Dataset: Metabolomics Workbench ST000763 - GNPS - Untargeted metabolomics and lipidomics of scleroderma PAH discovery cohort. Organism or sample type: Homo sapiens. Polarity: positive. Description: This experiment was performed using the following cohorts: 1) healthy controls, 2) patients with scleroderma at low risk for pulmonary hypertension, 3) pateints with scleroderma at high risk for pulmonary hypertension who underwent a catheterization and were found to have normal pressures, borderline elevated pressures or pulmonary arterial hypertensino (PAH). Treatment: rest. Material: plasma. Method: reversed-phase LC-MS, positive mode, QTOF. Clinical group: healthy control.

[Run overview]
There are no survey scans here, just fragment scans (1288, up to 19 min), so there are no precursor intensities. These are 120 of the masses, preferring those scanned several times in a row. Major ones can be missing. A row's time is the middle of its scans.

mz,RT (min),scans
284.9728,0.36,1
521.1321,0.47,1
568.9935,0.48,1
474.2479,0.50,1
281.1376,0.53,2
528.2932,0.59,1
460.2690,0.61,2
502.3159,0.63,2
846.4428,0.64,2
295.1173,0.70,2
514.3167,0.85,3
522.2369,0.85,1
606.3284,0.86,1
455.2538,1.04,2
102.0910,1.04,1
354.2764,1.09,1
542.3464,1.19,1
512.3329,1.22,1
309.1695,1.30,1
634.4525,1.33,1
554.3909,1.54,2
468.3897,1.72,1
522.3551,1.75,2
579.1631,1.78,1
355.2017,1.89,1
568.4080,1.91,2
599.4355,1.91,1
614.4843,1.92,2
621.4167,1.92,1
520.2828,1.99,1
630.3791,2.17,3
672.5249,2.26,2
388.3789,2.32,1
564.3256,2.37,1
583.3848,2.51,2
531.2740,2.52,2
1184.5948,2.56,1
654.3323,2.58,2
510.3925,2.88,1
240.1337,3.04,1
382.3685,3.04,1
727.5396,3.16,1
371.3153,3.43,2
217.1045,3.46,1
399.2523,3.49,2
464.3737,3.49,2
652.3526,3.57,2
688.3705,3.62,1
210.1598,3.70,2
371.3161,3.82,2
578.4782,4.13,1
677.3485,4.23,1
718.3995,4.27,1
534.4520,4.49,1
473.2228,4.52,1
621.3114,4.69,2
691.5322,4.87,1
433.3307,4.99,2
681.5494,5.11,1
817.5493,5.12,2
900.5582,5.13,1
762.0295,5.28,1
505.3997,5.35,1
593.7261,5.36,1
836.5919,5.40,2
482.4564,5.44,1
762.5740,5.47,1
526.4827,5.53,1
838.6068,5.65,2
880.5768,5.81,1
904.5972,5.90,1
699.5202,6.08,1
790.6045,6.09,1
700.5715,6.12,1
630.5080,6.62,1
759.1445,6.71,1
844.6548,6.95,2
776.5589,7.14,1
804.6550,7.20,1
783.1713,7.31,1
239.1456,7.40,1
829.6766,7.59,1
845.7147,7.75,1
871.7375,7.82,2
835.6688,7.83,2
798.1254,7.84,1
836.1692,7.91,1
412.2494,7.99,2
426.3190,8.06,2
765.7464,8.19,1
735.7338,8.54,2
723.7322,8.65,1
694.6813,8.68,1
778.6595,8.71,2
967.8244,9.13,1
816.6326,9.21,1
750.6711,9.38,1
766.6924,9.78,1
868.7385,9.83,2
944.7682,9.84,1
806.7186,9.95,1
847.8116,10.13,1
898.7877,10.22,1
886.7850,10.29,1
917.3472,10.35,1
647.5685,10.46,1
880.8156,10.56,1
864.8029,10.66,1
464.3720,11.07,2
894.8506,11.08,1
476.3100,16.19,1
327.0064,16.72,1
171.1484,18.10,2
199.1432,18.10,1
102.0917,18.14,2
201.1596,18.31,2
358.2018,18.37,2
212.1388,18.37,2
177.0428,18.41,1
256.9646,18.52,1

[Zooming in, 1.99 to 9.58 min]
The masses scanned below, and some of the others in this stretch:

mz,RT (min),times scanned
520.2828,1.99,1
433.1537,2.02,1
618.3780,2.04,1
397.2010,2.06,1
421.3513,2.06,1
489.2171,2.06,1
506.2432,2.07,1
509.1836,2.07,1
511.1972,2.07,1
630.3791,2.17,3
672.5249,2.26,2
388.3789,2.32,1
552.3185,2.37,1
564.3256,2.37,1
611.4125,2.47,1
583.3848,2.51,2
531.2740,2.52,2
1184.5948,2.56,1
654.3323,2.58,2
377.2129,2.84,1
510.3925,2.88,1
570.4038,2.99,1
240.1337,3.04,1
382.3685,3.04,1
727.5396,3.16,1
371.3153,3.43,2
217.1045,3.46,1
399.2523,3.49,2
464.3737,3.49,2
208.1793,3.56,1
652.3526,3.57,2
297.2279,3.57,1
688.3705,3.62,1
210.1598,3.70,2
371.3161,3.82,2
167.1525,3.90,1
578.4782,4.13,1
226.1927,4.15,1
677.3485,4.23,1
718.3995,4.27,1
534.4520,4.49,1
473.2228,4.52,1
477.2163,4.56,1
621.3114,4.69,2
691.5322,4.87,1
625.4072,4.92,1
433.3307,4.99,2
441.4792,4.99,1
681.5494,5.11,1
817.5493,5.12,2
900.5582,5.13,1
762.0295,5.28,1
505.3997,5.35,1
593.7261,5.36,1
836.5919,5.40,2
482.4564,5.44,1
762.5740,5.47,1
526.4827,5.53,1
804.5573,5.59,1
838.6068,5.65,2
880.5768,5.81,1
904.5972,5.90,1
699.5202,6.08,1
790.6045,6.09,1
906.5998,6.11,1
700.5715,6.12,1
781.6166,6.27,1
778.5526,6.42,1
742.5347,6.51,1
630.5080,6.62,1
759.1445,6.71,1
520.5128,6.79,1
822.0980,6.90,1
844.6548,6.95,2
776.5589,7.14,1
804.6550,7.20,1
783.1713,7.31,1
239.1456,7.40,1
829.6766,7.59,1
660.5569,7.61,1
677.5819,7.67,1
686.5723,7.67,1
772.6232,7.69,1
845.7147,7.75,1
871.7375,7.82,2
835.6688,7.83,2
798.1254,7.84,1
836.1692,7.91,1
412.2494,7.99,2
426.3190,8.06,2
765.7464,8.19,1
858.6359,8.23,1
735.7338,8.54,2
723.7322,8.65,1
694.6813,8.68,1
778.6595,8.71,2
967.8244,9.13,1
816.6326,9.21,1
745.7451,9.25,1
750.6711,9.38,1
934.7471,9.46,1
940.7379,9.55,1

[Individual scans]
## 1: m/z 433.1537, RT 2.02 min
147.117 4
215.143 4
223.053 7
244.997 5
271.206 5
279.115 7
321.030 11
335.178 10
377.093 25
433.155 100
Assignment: Losses from the precursor: C4H8 to 377.093, H3PO4 to 335.178. By mass alone: 147.117 C11H15+. Formula candidates: C24H27NaO4P+ 0.09.

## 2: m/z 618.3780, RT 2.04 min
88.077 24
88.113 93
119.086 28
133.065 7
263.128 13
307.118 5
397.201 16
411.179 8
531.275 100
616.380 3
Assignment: By mass alone: 119.086 C9H11+, 88.113 C5H14N+, 88.077 C4H10NO+. Formula candidates: C31H57NO9P+ 0.21.

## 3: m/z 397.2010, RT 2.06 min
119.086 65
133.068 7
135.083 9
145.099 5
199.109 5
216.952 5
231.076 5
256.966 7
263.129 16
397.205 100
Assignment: The ion is C24H29O5+. A better scan would help confirm this. Confidence 0.94.
Assigned peaks: 119.086: C9H11+; 263.129: C15H19O4+; 397.205: C24H29O5+ (precursor)
Candidates for C24H30O6 [M+H-H2O]+, with the chance of each: Dimethyldibenzylidene sorbitol, Cc1ccc(C2OC3COC(c4ccc(C)c(C)c4)OC3C(C(O)CO)O2)cc1C 17%; Cc1ccc(C)c(C2OC3COC(c4cc(C)ccc4C)OC3C(C(O)CO)O2)c1 6%; none of these 77%

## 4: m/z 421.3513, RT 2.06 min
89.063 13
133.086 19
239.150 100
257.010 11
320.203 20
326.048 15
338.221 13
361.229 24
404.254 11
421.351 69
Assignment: Ion C23H49O6+, likely [M+H]+ of C23H48O6; structure open. A better scan would help confirm this. Confidence 0.72.
Assigned peaks: 239.150: C10H23O6+; 421.351: C23H49O6+ (precursor)
Candidates for C23H48O6 [M+H]+, with the chance of each: 2-[2-[2-[2-(2-tridecoxyethoxy)ethoxy]ethoxy]ethoxy]ethanol, CCCCCCCCCCCCCOCCOCCOCCOCCOCCO 7%; CCCCCCCCCC(CCC)OCCOCCOCCOCCOCCO 5%; none of these 88%

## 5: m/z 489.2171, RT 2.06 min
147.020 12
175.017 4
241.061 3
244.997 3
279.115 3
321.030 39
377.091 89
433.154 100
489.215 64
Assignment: Ion formula probably C23H39O7P2+. This ion alone may not settle the call. Confidence 0.80.
Assigned peaks: 147.020: C5H8O3P+; 321.030: C11H15O7P2+; 377.091: C15H23O7P2+; 433.154: C19H31O7P2+ (C4H8 lost); 489.215: C23H39O7P2+ (precursor)

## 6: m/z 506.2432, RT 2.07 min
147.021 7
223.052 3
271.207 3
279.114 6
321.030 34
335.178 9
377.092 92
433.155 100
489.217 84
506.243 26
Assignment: Ion C23H42NO7P2+, likely [M+NH4]+ of C23H38O7P2; structure open. Confidence 0.81.
Assigned peaks: 147.021: C5H8O3P+; 321.030: C11H15O7P2+; 335.178: C19H28O3P+; 377.092: C15H23O7P2+; 433.155: C19H31O7P2+ (C4H11N lost); 489.217: C23H39O7P2+ (NH3 lost); 506.243: C23H42NO7P2+ (precursor)
Candidates for C23H38O7P2 [M+NH4]+, with the chance of each: CC(C)(C)c1cc(C(C)(C)C)c(OP2OCC3(CO2)COP(=O)(O)OC3)c(C(C)(C)C)c1 (in silico) 18%; none of these 82%

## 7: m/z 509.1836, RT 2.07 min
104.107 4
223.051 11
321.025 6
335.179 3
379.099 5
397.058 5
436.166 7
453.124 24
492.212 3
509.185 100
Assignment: Losses from the precursor: C4H8 to 453.124. By mass alone: 104.107 C5H14NO+.

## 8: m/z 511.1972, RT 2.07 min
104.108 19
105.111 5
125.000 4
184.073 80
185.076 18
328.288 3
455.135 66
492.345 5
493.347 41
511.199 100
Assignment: Appears at about the same time as scan 6, and the two masses fit one molecule, C23H38O7P2, as [M+NH4]+ there and [M+Na]+ here. Without that clue: Losses from the precursor: C4H8 to 455.135. By mass alone: 104.108 C5H14NO+.

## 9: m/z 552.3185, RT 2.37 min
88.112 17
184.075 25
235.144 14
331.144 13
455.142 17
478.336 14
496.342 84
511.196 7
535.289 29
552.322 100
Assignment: Best formula C26H48N3O6P as [M+Na]+; not identified further.
Assigned peaks: 88.112: C5H14N+; 184.075: C12H10NO+; 535.289: C26H45N2NaO6P+ (NH3 lost); 552.322: C26H48N3NaO6P+ (precursor)

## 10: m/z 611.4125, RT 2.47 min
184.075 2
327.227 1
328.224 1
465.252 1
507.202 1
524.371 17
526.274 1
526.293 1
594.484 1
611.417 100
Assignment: Ion formula probably C31H61N2NaO6P+.

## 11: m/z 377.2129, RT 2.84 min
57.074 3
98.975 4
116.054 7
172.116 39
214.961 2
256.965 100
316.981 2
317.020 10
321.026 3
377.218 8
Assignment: Ion formula probably C18H37N2S3+. Some main peaks are unassigned, so the spectrum may be mixed.

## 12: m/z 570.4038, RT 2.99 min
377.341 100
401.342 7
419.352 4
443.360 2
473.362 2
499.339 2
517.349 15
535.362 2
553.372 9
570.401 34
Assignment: Tentatively CCCCCCCCCCCCCCCCCCCc1cc(O)cc(OC2OC(C(=O)O)C(O)C(O)C2O)c1 or a related isomer (C31H52O8, [M+NH4]+). Confidence 0.70.
Assigned peaks: 377.341: C25H45O2+; 401.342: C27H45O2+; 553.372: C31H53O8+ (NH3 lost); 570.401: C31H56NO8+ (precursor)

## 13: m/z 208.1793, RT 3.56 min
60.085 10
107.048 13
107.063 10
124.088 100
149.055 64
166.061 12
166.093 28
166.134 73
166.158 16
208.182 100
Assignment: Ion C12H22N3+, likely [M+H]+ of C12H21N3; structure open. Confidence 0.77.
Assigned peaks: 124.088: C6H10N3+ (C6H12 lost); 166.134: C9H16N3+ (C3H6 lost); 208.182: C12H22N3+ (precursor)

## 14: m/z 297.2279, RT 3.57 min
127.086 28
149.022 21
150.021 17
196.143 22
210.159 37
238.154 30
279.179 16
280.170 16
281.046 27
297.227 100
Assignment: Losses from the precursor: C3H9N to 238.154.

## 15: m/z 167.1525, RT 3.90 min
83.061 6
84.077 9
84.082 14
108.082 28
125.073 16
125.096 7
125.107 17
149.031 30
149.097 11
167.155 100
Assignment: Losses from the precursor: C3H6 to 125.107. By mass alone: 83.061 C4H7N2+.

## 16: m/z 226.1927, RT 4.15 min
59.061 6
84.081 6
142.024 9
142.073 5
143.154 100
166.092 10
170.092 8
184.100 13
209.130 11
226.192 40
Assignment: By mass alone: 143.154 C8H19N2+, 84.081 C5H10N+, 59.061 C2H7N2+.

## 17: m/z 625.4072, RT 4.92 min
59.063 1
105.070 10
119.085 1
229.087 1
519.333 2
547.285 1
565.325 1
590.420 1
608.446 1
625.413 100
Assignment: By mass alone: 119.085 C9H11+, 105.070 C8H9+.

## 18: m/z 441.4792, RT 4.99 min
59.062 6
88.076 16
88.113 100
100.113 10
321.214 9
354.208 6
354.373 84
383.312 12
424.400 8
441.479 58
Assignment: By mass alone: 100.113 C6H14N+, 88.113 C5H14N+, 88.076 C4H10NO+. Formula candidates: C28H61N2O+ 0.15.

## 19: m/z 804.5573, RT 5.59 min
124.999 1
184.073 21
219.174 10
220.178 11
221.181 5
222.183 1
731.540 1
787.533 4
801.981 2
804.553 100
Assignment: Lipid: PC 38:7 (C46H78NO8P, [M+H]+). Only the total of carbons and double bonds is known.
Assigned peaks: 184.073: C5H15NO4P+; 219.174: C15H23O+; 787.533: C46H76O8P+ (NH3 lost); 804.553: C46H79NO8P+ (precursor)

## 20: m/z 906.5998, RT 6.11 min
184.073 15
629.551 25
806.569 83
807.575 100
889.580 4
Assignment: The ion is C47H89NO13P+. Confidence 0.96. Likely class: Glycerophospholipids.
Assigned peaks: 184.073: C5H15NO4P+; 629.551: C41H73O4+; 807.575: C43H84O11P+ (C4H5NO2 lost)

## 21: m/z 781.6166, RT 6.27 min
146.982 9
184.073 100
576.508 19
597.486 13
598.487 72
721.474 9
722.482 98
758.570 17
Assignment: [M+H]+ of SM 40:4;O2, C45H85N2O6P. Confidence 0.97.
Assigned peaks: 184.073: C5H15NO4P+

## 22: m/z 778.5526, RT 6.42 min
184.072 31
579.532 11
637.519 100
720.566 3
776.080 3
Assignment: Ion formula probably C43H82KNO6P+. This ion alone may not settle the call.

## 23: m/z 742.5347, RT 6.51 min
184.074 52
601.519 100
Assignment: Ion formula probably C41H77NO8P+. Confidence 0.82.
Assigned peaks: 184.074: C5H15NO4P+; 601.519: C39H69O4+

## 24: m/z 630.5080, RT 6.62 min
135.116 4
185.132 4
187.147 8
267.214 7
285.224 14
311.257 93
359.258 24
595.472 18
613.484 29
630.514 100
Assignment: diacylglycerol; DG 16:1_20:5; C39H64O5; [M+NH4]+.
Assigned peaks: 135.116: C10H15+; 285.224: C20H29O+; 311.257: C19H35O3+; 359.258: C23H35O3+; 595.472: C39H63O4+ (H2O + NH3 lost); 613.484: C39H65O5+ (NH3 lost); 630.514: C39H68NO5+ (precursor)

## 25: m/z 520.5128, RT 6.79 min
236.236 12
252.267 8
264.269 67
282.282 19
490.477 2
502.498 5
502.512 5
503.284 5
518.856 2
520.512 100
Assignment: Ion C34H66NO2+, likely [M+H-H2O]+ of C34H67NO3; structure open. Confidence 0.88. Likely class: Sphingolipids. A better scan would help confirm this.
Assigned peaks: 264.269: C18H34N+; 502.498: C34H64NO+ (H2O lost); 520.512: C34H66NO2+ (precursor)

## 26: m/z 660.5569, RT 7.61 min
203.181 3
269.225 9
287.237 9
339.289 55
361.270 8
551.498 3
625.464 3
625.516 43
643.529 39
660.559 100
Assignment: The ion is C39H75NNaO5+. This ion alone may not settle the call. Confidence 0.94.
Assigned peaks: 203.181: C15H23+; 287.237: C20H31O+; 361.270: C21H38NaO3+; 643.529: C39H72NaO5+ (NH3 lost); 660.559: C39H75NNaO5+ (precursor)

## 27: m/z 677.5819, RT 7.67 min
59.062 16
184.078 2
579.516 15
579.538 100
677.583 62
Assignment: The ion is C41H77N2O5+. This ion alone may not settle the call. Confidence 0.93.
Assigned peaks: 579.516: C40H67O2+; 579.538: C37H71O4+ (C4H6N2O lost); 677.583: C41H77N2O5+ (precursor)

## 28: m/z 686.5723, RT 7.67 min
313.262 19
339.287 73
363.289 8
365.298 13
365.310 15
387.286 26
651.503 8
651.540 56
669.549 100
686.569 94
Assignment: Ion formula probably C43H76NO5+.
Assigned peaks: 363.289: C23H39O3+; 365.310: C26H39N+•; 651.540: C43H71O4+ (H2O + NH3 lost); 669.549: C43H73O5+ (NH3 lost); 686.569: C43H76NO5+ (precursor)

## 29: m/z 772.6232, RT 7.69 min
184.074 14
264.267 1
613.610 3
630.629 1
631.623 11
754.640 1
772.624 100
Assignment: ether phosphatidylcholine; PC O-36:2; C44H86NO7P; [M+H]+.
Assigned peaks: 184.074: C5H15NO4P+; 772.624: C44H87NO7P+ (precursor)

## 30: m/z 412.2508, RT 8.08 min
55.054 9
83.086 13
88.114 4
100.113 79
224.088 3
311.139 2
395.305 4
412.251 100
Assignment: By mass alone: 100.113 C6H14N+, 83.086 C6H11+, 55.054 C4H7+. Formula candidates: C22H38NO4S+ 0.26.

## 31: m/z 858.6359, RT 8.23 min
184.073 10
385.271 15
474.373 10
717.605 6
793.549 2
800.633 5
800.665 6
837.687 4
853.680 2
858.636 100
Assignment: Ion formula probably C51H89NO7P+. Confidence 0.59. Likely class: Glycerophospholipids.
Assigned peaks: 184.073: C5H15NO4P+; 385.271: C18H42O6P+; 800.633: C49H87NO5P+ (C2H2O2 lost); 858.636: C51H89NO7P+ (precursor)

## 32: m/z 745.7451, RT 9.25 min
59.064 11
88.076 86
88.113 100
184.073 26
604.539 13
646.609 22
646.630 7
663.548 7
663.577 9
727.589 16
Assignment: By mass alone: 88.113 C5H14N+, 88.076 C4H10NO+.

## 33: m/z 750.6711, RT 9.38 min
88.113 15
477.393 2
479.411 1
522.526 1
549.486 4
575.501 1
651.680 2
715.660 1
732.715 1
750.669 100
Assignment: By mass alone: 88.113 C5H14N+.

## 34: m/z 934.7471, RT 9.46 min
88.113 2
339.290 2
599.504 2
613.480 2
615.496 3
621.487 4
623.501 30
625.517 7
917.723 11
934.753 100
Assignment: Ion C59H100NO7+, likely [M+NH4]+ of C59H96O7; structure open. Confidence 0.89. Likely class: Glycerolipids.
Assigned peaks: 339.290: C21H39O3+; 599.504: C39H67O4+; 615.496: C39H67O5+; 621.487: C41H65O4+; 623.501: C41H67O4+; 625.517: C41H69O4+; 917.723: C59H97O7+ (NH3 lost); 934.753: C59H100NO7+ (precursor)

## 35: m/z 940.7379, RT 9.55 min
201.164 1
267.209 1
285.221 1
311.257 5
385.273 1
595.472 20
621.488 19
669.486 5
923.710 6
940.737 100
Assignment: [M+NH4]+ of TG 58:12, C61H94O6 (rule-based lipid annotation). Sum composition; the individual chains are not resolved.
Assigned peaks: 201.164: C15H21+; 285.221: C20H29O+; 311.257: C19H35O3+; 595.472: C39H63O4+; 621.488: C41H65O4+; 669.486: C45H65O4+; 923.710: C61H95O6+ (NH3 lost); 940.737: C61H98NO6+ (precursor)

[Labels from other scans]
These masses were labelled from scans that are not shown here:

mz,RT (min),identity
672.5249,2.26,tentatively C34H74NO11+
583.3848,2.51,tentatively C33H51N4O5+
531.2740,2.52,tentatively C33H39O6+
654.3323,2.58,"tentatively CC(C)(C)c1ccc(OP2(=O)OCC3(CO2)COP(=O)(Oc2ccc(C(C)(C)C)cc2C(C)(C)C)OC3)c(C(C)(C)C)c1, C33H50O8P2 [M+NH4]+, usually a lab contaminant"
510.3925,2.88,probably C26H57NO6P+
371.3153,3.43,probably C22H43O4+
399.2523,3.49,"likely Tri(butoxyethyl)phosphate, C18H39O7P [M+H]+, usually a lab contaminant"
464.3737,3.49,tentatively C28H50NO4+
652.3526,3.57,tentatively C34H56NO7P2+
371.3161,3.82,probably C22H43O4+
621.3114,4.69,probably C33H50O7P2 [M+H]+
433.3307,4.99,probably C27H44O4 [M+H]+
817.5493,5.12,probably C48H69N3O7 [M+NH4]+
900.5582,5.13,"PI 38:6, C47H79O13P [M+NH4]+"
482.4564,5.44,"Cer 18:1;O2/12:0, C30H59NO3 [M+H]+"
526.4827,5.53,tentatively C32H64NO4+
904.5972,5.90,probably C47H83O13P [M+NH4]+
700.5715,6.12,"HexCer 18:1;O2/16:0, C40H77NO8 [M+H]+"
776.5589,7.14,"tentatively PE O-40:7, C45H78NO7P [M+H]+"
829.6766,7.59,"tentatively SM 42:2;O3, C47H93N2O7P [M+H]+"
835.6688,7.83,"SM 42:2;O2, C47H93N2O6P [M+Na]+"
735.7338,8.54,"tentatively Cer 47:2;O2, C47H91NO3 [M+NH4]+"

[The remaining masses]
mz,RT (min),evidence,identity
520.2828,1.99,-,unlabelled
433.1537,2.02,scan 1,unlabelled
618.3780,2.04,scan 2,unlabelled
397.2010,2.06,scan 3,probably C24H29O5+
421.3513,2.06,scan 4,probably C23H48O6 [M+H]+
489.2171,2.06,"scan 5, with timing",probably [M+H]+ of the molecule that gives 506.2432 (C23H38O7P2)
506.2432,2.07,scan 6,probably C23H38O7P2 [M+NH4]+
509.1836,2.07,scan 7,unlabelled
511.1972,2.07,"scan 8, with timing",probably [M+Na]+ of the molecule that gives 506.2432 (C23H38O7P2)
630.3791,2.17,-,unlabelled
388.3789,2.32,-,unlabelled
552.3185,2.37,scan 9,probably C26H48N3O6P [M+Na]+
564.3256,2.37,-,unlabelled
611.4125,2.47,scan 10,tentatively C31H61N2NaO6P+
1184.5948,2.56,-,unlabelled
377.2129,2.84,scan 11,tentatively C18H37N2S3+ (the spectrum may be mixed)
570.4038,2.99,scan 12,"tentatively CCCCCCCCCCCCCCCCCCCc1cc(O)cc(OC2OC(C(=O)O)C(O)C(O)C2O)c1 or an isomer, C31H52O8 [M+NH4]+"
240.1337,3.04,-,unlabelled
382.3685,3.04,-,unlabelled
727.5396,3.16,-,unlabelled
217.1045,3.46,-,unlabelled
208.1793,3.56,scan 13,probably C12H21N3 [M+H]+
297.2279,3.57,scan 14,unlabelled
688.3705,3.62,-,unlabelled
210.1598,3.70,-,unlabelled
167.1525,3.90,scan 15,unlabelled
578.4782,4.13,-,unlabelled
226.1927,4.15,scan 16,unlabelled
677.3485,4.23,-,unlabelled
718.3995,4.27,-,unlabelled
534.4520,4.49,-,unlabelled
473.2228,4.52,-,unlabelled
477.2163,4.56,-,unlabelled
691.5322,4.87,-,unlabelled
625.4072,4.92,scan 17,unlabelled
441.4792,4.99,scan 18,unlabelled
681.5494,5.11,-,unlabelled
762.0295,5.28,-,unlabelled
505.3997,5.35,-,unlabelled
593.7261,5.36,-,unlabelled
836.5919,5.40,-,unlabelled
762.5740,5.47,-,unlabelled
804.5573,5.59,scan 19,"PC 38:7, C46H78NO8P [M+H]+"
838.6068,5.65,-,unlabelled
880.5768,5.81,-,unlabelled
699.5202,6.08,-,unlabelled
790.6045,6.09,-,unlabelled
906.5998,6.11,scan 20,C47H89NO13P+
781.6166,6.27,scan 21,"SM 40:4;O2, C45H85N2O6P [M+H]+"
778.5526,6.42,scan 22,tentatively C43H82KNO6P+
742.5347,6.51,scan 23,tentatively C41H77NO8P+
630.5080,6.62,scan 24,"DG 16:1_20:5, C39H64O5 [M+NH4]+"
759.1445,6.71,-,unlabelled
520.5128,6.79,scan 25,probably C34H67NO3 [M+H-H2O]+
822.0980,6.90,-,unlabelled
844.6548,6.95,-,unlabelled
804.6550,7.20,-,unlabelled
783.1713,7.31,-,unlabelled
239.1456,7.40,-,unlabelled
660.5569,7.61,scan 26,probably C39H75NNaO5+
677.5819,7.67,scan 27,probably C41H77N2O5+
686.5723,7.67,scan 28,tentatively C43H76NO5+
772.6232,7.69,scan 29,"PC O-36:2, C44H86NO7P [M+H]+"
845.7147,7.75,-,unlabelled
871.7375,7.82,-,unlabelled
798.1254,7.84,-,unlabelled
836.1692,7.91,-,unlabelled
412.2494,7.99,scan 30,unlabelled
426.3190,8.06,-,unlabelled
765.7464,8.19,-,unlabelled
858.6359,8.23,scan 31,tentatively C51H89NO7P+
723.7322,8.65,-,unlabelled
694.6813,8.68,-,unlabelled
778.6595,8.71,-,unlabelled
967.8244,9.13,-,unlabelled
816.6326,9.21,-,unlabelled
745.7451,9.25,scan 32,unlabelled
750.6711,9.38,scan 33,unlabelled
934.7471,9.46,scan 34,probably C59H96O7 [M+NH4]+
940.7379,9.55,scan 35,"TG 58:12, C61H94O6 [M+NH4]+"

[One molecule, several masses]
- At 2.07 min, 3 masses probably come from one molecule, C23H38O7P2: 506.2432 [M+NH4]+, 489.2171 [M+H]+ and 511.1972 [M+Na]+.